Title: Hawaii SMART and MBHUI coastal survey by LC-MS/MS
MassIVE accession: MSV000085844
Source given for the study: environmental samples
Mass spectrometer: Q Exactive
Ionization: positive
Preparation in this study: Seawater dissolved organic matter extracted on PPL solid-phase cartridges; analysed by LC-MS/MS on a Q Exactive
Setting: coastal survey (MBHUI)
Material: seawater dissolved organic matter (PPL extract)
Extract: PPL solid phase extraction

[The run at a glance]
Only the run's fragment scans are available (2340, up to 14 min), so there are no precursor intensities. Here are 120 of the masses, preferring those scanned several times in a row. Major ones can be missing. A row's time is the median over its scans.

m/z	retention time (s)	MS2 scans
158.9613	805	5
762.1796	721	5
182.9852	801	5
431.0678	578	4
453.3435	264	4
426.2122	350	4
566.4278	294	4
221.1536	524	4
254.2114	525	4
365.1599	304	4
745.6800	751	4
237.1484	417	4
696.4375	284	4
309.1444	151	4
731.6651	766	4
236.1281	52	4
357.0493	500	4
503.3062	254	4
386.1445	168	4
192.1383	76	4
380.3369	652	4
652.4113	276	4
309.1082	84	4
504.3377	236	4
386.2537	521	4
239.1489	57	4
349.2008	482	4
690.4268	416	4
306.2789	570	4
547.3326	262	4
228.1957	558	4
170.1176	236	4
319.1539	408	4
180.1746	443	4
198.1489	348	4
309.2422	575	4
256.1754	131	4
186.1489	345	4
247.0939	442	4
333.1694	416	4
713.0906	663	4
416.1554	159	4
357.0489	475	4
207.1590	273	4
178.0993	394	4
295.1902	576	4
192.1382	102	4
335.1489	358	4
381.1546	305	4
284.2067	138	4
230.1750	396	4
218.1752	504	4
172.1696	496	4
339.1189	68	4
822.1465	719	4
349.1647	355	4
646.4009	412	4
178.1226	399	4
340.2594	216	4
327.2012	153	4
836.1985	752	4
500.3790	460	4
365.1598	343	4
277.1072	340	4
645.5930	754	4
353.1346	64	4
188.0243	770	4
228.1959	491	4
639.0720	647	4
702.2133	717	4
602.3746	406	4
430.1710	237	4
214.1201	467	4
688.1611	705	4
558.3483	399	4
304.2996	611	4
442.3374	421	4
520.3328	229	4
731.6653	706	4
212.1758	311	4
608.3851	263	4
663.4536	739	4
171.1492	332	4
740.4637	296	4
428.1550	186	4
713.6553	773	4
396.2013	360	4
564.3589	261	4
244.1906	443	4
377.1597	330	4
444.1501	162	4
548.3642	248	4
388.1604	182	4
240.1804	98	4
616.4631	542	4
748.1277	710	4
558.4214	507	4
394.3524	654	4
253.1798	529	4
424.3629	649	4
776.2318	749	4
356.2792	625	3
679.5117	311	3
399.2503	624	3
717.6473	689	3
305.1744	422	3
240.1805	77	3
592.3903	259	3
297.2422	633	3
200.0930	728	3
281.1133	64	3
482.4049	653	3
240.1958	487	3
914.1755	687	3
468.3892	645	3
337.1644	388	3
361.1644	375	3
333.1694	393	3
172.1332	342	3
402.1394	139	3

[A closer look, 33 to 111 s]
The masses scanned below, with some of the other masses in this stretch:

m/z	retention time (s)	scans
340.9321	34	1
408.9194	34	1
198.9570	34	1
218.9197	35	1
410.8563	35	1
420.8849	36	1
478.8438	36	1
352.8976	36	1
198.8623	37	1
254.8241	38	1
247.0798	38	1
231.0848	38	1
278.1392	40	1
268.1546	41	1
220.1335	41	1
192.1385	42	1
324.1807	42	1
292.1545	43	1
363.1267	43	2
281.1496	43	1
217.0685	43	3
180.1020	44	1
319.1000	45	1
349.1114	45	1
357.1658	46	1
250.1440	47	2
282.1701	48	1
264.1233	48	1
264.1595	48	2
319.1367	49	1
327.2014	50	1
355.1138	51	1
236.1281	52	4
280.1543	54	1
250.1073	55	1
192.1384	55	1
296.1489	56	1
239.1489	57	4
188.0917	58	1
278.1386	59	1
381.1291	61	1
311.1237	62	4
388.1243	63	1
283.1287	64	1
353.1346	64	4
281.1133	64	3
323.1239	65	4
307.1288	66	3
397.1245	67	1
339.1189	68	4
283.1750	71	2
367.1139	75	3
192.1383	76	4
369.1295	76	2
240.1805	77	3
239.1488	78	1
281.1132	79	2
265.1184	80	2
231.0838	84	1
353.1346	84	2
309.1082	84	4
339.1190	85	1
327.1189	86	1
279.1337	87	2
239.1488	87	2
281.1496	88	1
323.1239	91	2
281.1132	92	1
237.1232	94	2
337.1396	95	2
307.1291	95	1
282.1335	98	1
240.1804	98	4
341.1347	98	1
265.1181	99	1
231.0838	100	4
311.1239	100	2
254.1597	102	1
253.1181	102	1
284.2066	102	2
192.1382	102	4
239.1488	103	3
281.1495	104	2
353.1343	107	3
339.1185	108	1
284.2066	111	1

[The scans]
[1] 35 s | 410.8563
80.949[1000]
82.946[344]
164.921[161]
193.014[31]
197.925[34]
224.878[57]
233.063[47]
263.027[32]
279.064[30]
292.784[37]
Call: Likely inorganic or metal-containing ion. Confidence 0.80.

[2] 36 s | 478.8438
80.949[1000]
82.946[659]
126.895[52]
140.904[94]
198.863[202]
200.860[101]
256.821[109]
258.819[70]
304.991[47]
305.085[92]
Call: Likely inorganic or metal-containing ion. Confidence 0.80.

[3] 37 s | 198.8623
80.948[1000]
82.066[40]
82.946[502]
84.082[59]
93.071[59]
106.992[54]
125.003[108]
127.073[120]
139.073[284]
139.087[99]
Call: No annotation.

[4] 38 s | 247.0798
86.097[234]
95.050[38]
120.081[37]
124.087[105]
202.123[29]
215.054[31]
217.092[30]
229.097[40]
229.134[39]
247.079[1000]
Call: Losses from the precursor: CH4O to 215.054. Low-mass fragments fit 124.087 C6H10N3+, 95.050 C6H7O+.

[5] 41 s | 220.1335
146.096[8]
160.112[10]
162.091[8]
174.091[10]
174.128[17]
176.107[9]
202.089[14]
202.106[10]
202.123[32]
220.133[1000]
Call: Tentative composition C13H18NO2+. Confidence 0.87.
Peak assignments: m/z 220.133 precursor | m/z 202.123 C13H16NO+ (loss of H2O) | m/z 176.107 C11H14NO+ (loss of C2H4O) | m/z 174.128 C12H16N+ (loss of CH2O2) | m/z 174.091 C11H12NO+ (loss of C2H6O) | m/z 162.091 C10H12NO+ (loss of C3H6O) | m/z 160.112 C11H14N+ (loss of C2H4O2) | m/z 146.096 C10H12N+ (loss of C3H6O2)

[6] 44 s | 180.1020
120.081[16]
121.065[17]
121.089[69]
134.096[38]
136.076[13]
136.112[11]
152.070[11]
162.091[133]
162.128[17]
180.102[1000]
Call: C10H14NO2+; most likely C10H13NO2 as [M+H]+. No structure assigned. Confidence 0.90.
Possible structures for C10H13NO2 [M+H]+ (probability): fusaric acid, CCCCc1ccc(C(=O)O)nc1 0.10 | 3-(5-ethyl-2-pyridinyl)propanoic acid, CCc1ccc(CCC(=O)O)nc1 0.04 | something else 0.86
Peak assignments: m/z 180.102 precursor | m/z 162.091 C10H12NO+ (loss of H2O) | m/z 152.070 C8H10NO2+ (loss of C2H4) | m/z 136.112 C9H14N+ (loss of CO2) | m/z 136.076 C8H10NO+ (loss of C2H4O) | m/z 134.096 C9H12N+ (loss of CH2O2) | m/z 121.089 C8H11N+• | m/z 121.065 C8H9O+ (loss of C2H5NO) | m/z 120.081 C8H10N+ (loss of C2H4O2)

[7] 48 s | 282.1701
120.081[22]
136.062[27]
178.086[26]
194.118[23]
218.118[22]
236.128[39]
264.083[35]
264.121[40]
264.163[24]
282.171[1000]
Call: C15H24NO4+; most likely C15H23NO4 as [M+H]+. No structure assigned. Confidence 0.80.
Peak assignments: m/z 282.171 precursor | m/z 236.128 C13H18NO3+ (loss of C2H6O) | m/z 218.118 C13H16NO2+ | m/z 194.118 C11H16NO2+ (loss of C4H8O2) | m/z 178.086 C10H12NO2+ | m/z 120.081 C8H10N+

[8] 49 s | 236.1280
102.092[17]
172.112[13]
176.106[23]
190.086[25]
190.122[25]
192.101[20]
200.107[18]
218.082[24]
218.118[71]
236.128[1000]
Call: The ion is C13H18NO3+. Confidence 0.99.
Peak assignments: m/z 236.128 precursor | m/z 218.118 C13H16NO2+ (loss of H2O) | m/z 200.107 C13H14NO+ (loss of 2 H2O) | m/z 190.122 C12H16NO+ (loss of CH2O2) | m/z 190.086 C11H12NO2+ (loss of C2H6O) | m/z 172.112 C12H14N+ (loss of CH2O2 + H2O) | m/z 102.092 C5H12NO+

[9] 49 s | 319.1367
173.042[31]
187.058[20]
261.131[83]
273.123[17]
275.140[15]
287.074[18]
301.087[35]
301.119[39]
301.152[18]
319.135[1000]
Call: No confident match or formula.

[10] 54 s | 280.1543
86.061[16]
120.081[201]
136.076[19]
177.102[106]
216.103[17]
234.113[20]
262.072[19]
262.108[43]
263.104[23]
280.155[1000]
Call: The ion is C15H22NO4+. Confidence 0.96.
Peak assignments: m/z 280.155 precursor | m/z 234.113 C13H16NO3+ (loss of C2H6O) | m/z 216.103 C13H14NO2+ | m/z 136.076 C8H10NO+ | m/z 120.081 C8H10N+ | m/z 86.061 C4H8NO+

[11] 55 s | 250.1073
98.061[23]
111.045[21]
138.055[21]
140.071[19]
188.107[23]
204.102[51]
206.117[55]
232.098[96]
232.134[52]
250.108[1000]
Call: The ion is C13H16NO4+. Confidence 0.99.
Peak assignments: m/z 250.108 precursor | m/z 232.098 C13H14NO3+ (loss of H2O) | m/z 204.102 C12H14NO2+ (loss of CH2O2) | m/z 188.107 C12H14NO+ (loss of CH2O3) | m/z 140.071 C7H10NO2+ | m/z 138.055 C7H8NO2+ | m/z 111.045 C6H7O2+ | m/z 98.061 C5H8NO+

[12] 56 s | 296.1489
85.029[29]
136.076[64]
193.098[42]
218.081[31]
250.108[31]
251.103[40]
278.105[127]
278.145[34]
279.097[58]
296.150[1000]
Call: Tentative composition C15H22NO5+. Confidence 0.63.
Peak assignments: m/z 296.150 precursor | m/z 250.108 C13H16NO4+ (loss of C2H6O) | m/z 218.081 C12H12NO3+ | m/z 136.076 C8H10NO+ | m/z 85.029 C4H5O2+

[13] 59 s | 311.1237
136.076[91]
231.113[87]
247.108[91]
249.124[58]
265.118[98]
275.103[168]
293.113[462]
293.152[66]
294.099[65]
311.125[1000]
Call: C14H19N2O6+; most likely C14H18N2O6 as [M+H]+. No structure assigned. Confidence 0.87.
Peak assignments: m/z 311.125 precursor | m/z 293.113 C14H17N2O5+ (loss of H2O) | m/z 275.103 C14H15N2O4+ (loss of 2 H2O) | m/z 265.118 C13H17N2O4+ (loss of CH2O2) | m/z 249.124 C13H17N2O3+ (loss of CH2O3) | m/z 247.108 C13H15N2O3+ (loss of CH2O2 + H2O) | m/z 231.113 C13H15N2O2+ (loss of CH4O4) | m/z 136.076 C8H10NO+

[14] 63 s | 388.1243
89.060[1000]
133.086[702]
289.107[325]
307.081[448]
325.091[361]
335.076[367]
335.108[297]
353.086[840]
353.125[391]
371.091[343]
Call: C16H22NO10+; most likely C16H18O10 as [M+NH4]+. No structure assigned. Confidence 0.94.
Peak assignments: m/z 335.076 C16H15O8+ (loss of 2 H2O + NH3) | m/z 307.081 C15H15O7+ | m/z 133.086 C6H13O3+ | m/z 89.060 C4H9O2+

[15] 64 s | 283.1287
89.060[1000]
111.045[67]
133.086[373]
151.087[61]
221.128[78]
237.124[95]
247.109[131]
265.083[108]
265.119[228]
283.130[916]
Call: The ion is C13H19N2O5+. Confidence 0.99.
Peak assignments: m/z 283.130 precursor | m/z 265.119 C13H17N2O4+ (loss of H2O) | m/z 247.109 C13H15N2O3+ (loss of 2 H2O) | m/z 237.124 C12H17N2O3+ (loss of CH2O2) | m/z 221.128 C12H17N2O2+ (loss of CH2O3) | m/z 151.087 C8H11N2O+ | m/z 133.086 C6H13O3+ | m/z 111.045 C6H7O2+ | m/z 89.060 C4H9O2+

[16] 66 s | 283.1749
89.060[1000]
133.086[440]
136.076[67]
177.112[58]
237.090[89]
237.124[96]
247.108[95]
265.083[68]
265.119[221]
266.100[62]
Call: Low-mass fragments fit 136.076 C8H10NO+, 133.086 C6H13O3+, 89.060 C4H9O2+. Commonly read as 133.086 (polyethylene glycol unit), 89.060 (polyethylene glycol unit), though other structures fit. Candidate ion formulas, none certain: C12H27O7+, score 0.45. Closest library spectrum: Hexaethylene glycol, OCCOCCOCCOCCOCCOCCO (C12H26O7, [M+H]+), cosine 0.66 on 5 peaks; too weak to name it.

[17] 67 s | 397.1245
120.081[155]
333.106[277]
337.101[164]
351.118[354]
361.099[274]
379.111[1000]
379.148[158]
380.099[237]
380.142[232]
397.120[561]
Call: Losses from the precursor: NH3 to 380.099. Low-mass fragments fit 120.081 C8H10N+. Commonly read as 120.081 (phenylalanine immonium), though other structures fit.

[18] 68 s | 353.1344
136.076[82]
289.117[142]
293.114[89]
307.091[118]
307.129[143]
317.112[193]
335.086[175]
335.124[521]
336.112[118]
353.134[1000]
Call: Tentative composition C16H21N2O7+. Confidence 0.75.
Peak assignments: m/z 353.134 precursor | m/z 335.124 C16H19N2O6+ (loss of H2O) | m/z 307.129 C15H19N2O5+ (loss of CH2O2) | m/z 293.114 C14H17N2O5+ (loss of C2H4O2) | m/z 289.117 C12H19NO7+• | m/z 136.076 C8H10NO+

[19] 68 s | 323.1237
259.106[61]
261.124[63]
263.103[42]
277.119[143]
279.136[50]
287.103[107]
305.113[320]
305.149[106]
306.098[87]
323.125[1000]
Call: The ion is C15H19N2O6+. Confidence 0.99.
Peak assignments: m/z 323.125 precursor | m/z 306.098 C15H16NO6+ (loss of NH3) | m/z 305.113 C15H17N2O5+ (loss of H2O) | m/z 287.103 C15H15N2O4+ (loss of 2 H2O) | m/z 277.119 C14H17N2O4+ (loss of CH2O2) | m/z 263.103 C13H15N2O4+ (loss of C2H4O2) | m/z 261.124 C14H17N2O3+ (loss of CH2O3) | m/z 259.106 C11H17NO6+•

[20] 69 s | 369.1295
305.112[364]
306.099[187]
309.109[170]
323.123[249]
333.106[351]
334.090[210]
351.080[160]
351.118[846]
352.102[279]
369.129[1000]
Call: Tentative composition C16H21N2O8+. Another ion of the same compound would help confirm this.

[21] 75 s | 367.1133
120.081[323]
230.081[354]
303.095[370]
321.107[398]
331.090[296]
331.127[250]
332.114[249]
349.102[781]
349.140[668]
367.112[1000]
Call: Low-mass fragments fit 120.081 C8H10N+. Commonly read as 120.081 (phenylalanine immonium), though other structures fit.

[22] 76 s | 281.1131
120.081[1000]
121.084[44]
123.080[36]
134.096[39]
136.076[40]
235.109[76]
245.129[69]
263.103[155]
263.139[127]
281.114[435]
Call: C13H17N2O5+; most likely C13H16N2O5 as [M+H]+. No structure assigned. Confidence 0.84.
Peak assignments: m/z 281.114 precursor | m/z 263.103 C13H15N2O4+ (loss of H2O) | m/z 235.109 C12H15N2O3+ (loss of CH2O2) | m/z 120.081 C8H10N+

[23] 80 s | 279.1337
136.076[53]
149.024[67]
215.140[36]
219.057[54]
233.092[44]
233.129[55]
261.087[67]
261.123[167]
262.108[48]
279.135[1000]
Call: C14H19N2O4+; most likely C14H18N2O4 as [M+H]+. No structure assigned. Confidence 0.82.
Peak assignments: m/z 279.135 precursor | m/z 262.108 C14H16NO4+ (loss of NH3) | m/z 261.123 C14H17N2O3+ (loss of H2O) | m/z 233.129 C13H17N2O2+ (loss of CH2O2) | m/z 233.092 C12H13N2O3+ (loss of C2H6O) | m/z 149.024 C8H5O3+ | m/z 136.076 C8H10NO+

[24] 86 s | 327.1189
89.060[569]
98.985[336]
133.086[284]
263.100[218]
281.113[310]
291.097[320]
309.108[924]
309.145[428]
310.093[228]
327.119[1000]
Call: C14H19N2O7+; most likely C14H18N2O7 as [M+H]+. No structure assigned. Confidence 0.82.
Peak assignments: m/z 327.119 precursor | m/z 310.093 C14H16NO7+ (loss of NH3) | m/z 309.108 C14H17N2O6+ (loss of H2O) | m/z 133.086 C6H13O3+ | m/z 89.060 C4H9O2+

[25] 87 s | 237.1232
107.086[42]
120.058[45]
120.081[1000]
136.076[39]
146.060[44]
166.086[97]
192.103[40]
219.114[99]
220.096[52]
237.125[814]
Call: Tentative composition C12H17N2O3+. The call may need more than this one scan. Confidence 0.66.
Peak assignments: m/z 237.125 precursor | m/z 192.103 C11H14NO2+ (loss of CH3NO) | m/z 166.086 C9H12NO2+ (loss of C3H5NO) | m/z 146.060 C9H8NO+ (loss of C3H9NO2) | m/z 120.081 C8H10N+ | m/z 107.086 C8H11+

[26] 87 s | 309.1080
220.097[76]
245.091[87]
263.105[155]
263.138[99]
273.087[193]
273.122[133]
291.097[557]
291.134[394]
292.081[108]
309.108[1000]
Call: Appears at about the same time as scan 24, and together they fit one molecule, C14H18N2O7, as [M+H]+ there and [M+H-H2O]+ here. The ion is then C14H17N2O6+.

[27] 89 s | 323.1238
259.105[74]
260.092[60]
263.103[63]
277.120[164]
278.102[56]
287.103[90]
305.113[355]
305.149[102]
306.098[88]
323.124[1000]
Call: The ion is C15H19N2O6+. Confidence 0.99.
Peak assignments: m/z 323.124 precursor | m/z 306.098 C15H16NO6+ (loss of NH3) | m/z 305.113 C15H17N2O5+ (loss of H2O) | m/z 287.103 C15H15N2O4+ (loss of 2 H2O) | m/z 278.102 C14H16NO5+ (loss of CH3NO) | m/z 277.120 C14H17N2O4+ (loss of CH2O2) | m/z 263.103 C13H15N2O4+ (loss of C2H4O2) | m/z 260.092 C14H14NO4+ (loss of CH5NO2) | m/z 259.105 C11H17NO6+•

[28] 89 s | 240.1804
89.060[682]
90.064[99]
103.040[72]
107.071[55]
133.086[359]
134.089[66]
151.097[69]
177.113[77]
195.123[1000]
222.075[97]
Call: C10H26NO5+; most likely C10H22O5 as [M+NH4]+. No structure assigned. Confidence 0.92.
Possible structures for C10H22O5 [M+NH4]+ (probability): 3,6,9,12-Tetraoxatetradecan-1-ol, CCOCCOCCOCCOCCO 0.43 | something else 0.57
Peak assignments: m/z 195.123 C8H19O5+ (loss of C2H7N) | m/z 177.113 C8H17O4+ | m/z 151.097 C6H15O4+ (loss of C4H11NO) | m/z 107.071 C4H11O3+ | m/z 103.040 C4H7O3+ | m/z 89.060 C4H9O2+

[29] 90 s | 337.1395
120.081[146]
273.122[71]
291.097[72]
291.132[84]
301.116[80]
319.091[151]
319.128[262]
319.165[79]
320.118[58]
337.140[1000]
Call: Tentative composition C16H21N2O6+. A better scan would help confirm this.

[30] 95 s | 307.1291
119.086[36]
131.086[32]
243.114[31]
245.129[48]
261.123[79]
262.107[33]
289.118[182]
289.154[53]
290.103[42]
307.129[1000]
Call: The ion is C15H19N2O5+. Confidence 1.00.
Peak assignments: m/z 307.129 precursor | m/z 290.103 C15H16NO5+ (loss of NH3) | m/z 262.107 C14H16NO4+ (loss of CH3NO) | m/z 245.129 C14H17N2O2+ (loss of CH2O3) | m/z 243.114 C14H15N2O2+ (loss of CH2O2 + H2O) | m/z 131.086 C10H11+ | m/z 119.086 C9H11+

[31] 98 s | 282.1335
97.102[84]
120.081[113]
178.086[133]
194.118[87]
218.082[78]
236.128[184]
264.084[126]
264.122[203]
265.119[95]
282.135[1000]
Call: C14H20NO5+; most likely C14H19NO5 as [M+H]+. No structure assigned. Confidence 0.86.
Peak assignments: m/z 282.135 precursor | m/z 236.128 C13H18NO3+ (loss of CH2O2) | m/z 218.082 C12H12NO3+ | m/z 194.118 C11H16NO2+ (loss of C3H4O3) | m/z 178.086 C10H12NO2+ | m/z 120.081 C8H10N+ | m/z 97.102 C7H13+

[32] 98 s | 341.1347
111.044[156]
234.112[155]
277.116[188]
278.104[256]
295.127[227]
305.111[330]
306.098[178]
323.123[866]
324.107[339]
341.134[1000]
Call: The ion is C15H21N2O7+. Confidence 0.95.
Peak assignments: m/z 341.134 precursor | m/z 306.098 C15H16NO6+ (loss of H2O + NH3) | m/z 278.104 C14H16NO5+ (loss of CH5NO2) | m/z 234.112 C13H16NO3+ | m/z 111.044 C6H7O2+

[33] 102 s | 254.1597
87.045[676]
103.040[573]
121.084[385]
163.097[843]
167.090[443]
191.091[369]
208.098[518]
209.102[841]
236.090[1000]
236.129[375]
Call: The ion is C10H24NO6+.

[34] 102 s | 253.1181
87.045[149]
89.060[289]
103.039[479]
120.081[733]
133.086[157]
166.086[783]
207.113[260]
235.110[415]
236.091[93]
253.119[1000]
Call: [M+H]+ of C12H16N2O4; a weak lead is Ser-phe, NC(CO)C(=O)NC(Cc1ccccc1)C(=O)O or something close to it. Confidence 0.57. Likely class: Carboxylic acids and derivatives.
Peak assignments: m/z 253.119 precursor | m/z 207.113 C11H15N2O2+ (loss of CH2O2) | m/z 166.086 C9H12NO2+ (loss of C3H5NO2) | m/z 133.086 C6H13O3+ | m/z 120.081 C8H10N+ | m/z 103.039 C4H7O3+ | m/z 89.060 C4H9O2+ | m/z 87.045 C4H7O2+

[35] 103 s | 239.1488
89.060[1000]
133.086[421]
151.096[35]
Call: The ion is C10H23O6+. Possibly formed in the source. Confidence 1.00.
Peak assignments: m/z 133.086 C6H13O3+ | m/z 89.060 C4H9O2+

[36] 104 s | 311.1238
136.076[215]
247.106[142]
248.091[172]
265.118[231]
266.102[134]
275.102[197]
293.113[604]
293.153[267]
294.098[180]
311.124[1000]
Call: C14H19N2O6+; most likely C14H18N2O6 as [M+H]+. No structure assigned. Confidence 0.71.
Peak assignments: m/z 311.124 precursor | m/z 294.098 C14H16NO6+ (loss of NH3) | m/z 293.113 C14H17N2O5+ (loss of H2O) | m/z 265.118 C13H17N2O4+ (loss of CH2O2) | m/z 248.091 C13H14NO4+ (loss of CH5NO2) | m/z 136.076 C8H10NO+

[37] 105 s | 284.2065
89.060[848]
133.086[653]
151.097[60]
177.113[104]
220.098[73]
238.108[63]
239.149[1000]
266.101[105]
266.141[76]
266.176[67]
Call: [M+NH4]+ of C12H26O6; best candidate, uncertain: 3,6,9,12,15-Pentaoxaheptadecan-1-ol, CCOCCOCCOCCOCCOCCO. Confidence 0.52.
Possible structures for C12H26O6 [M+NH4]+ (probability): 3,6,9,12,15-Pentaoxaheptadecan-1-ol, CCOCCOCCOCCOCCOCCO 0.52 | something else 0.48
Peak assignments: m/z 239.149 C10H23O6+ (loss of C2H7N) | m/z 151.097 C6H15O4+ | m/z 133.086 C6H13O3+ | m/z 89.060 C4H9O2+

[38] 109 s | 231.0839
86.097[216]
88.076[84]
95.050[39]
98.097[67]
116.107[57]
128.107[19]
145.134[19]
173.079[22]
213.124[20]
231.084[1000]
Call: Low-mass fragments fit 95.050 C6H7O+, 88.076 C4H10NO+.

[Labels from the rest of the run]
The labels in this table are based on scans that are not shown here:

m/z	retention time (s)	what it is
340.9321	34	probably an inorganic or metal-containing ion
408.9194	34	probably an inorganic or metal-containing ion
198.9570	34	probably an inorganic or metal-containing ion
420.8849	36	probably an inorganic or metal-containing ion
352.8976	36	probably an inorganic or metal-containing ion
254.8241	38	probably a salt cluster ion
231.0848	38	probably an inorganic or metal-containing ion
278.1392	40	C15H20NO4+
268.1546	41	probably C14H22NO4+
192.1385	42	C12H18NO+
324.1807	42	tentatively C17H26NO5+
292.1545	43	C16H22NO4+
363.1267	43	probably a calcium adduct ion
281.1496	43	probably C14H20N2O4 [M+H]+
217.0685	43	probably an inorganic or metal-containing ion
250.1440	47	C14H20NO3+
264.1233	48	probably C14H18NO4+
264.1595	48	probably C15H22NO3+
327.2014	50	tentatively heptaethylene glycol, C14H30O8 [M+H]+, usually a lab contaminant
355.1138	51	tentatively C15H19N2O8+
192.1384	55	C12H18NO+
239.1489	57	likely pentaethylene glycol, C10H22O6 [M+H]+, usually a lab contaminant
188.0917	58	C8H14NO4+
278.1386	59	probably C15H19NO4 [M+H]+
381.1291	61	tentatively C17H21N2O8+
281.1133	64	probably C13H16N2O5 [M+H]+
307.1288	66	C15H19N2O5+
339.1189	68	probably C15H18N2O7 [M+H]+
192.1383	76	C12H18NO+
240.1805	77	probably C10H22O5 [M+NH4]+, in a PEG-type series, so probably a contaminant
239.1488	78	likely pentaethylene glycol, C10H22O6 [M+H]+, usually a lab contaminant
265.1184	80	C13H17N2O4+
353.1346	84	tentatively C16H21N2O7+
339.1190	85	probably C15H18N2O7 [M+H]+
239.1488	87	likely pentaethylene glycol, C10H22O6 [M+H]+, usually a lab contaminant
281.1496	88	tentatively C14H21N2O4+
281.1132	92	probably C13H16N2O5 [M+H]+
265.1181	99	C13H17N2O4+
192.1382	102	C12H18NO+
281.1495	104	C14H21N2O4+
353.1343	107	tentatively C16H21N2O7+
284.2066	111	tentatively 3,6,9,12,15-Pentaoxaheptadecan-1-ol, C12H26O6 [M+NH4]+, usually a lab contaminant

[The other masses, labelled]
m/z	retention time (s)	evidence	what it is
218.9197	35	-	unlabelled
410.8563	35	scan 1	probably an inorganic or metal-containing ion
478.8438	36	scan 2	probably an inorganic or metal-containing ion
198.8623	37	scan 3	unlabelled
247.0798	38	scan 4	unlabelled
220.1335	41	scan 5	tentatively C13H18NO2+
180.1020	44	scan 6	probably C10H13NO2 [M+H]+
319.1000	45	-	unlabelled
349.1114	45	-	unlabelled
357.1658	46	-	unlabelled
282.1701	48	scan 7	probably C15H23NO4 [M+H]+
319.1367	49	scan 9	unlabelled
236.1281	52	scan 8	C13H18NO3+
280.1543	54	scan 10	C15H22NO4+
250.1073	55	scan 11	C13H16NO4+
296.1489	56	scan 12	tentatively C15H22NO5+
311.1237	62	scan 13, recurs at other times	probably C14H18N2O6 [M+H]+ (perhaps background, or a peak's tail)
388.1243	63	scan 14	probably C16H18O10 [M+NH4]+
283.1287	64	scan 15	C13H19N2O5+
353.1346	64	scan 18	tentatively C16H21N2O7+
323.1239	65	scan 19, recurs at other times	C15H19N2O6+ (perhaps background, or a peak's tail)
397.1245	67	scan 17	unlabelled
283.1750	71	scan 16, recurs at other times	unlabelled (perhaps background, or a peak's tail)
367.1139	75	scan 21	unlabelled
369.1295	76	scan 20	tentatively C16H21N2O8+
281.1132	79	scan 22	probably C13H16N2O5 [M+H]+
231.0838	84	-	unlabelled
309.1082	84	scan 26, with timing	probably [M+H-H2O]+ of the molecule that gives 327.1189 (C14H18N2O7)
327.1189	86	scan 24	probably C14H18N2O7 [M+H]+
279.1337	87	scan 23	probably C14H18N2O4 [M+H]+
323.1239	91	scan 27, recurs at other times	C15H19N2O6+ (perhaps background, or a peak's tail)
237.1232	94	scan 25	tentatively C12H17N2O3+
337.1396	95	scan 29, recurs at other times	tentatively C16H21N2O6+ (perhaps background, or a peak's tail)
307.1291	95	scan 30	C15H19N2O5+
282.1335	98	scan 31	probably C14H19NO5 [M+H]+
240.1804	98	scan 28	probably C10H22O5 [M+NH4]+, in a PEG-type series, so probably a contaminant
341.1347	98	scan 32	C15H21N2O7+
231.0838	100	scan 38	unlabelled
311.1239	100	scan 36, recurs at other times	probably C14H18N2O6 [M+H]+ (perhaps background, or a peak's tail)
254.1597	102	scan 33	probably C10H24NO6+
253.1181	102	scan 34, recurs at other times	tentatively Ser-phe or an isomer, C12H16N2O4 [M+H]+ (perhaps background, or a peak's tail)
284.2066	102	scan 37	tentatively 3,6,9,12,15-Pentaoxaheptadecan-1-ol, C12H26O6 [M+NH4]+, usually a lab contaminant
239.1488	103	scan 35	C10H23O6+
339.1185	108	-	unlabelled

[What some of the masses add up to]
- At 86 s, 2 masses probably come from one molecule, C14H18N2O7: 327.1189 [M+H]+ and 309.1082 [M+H-H2O]+.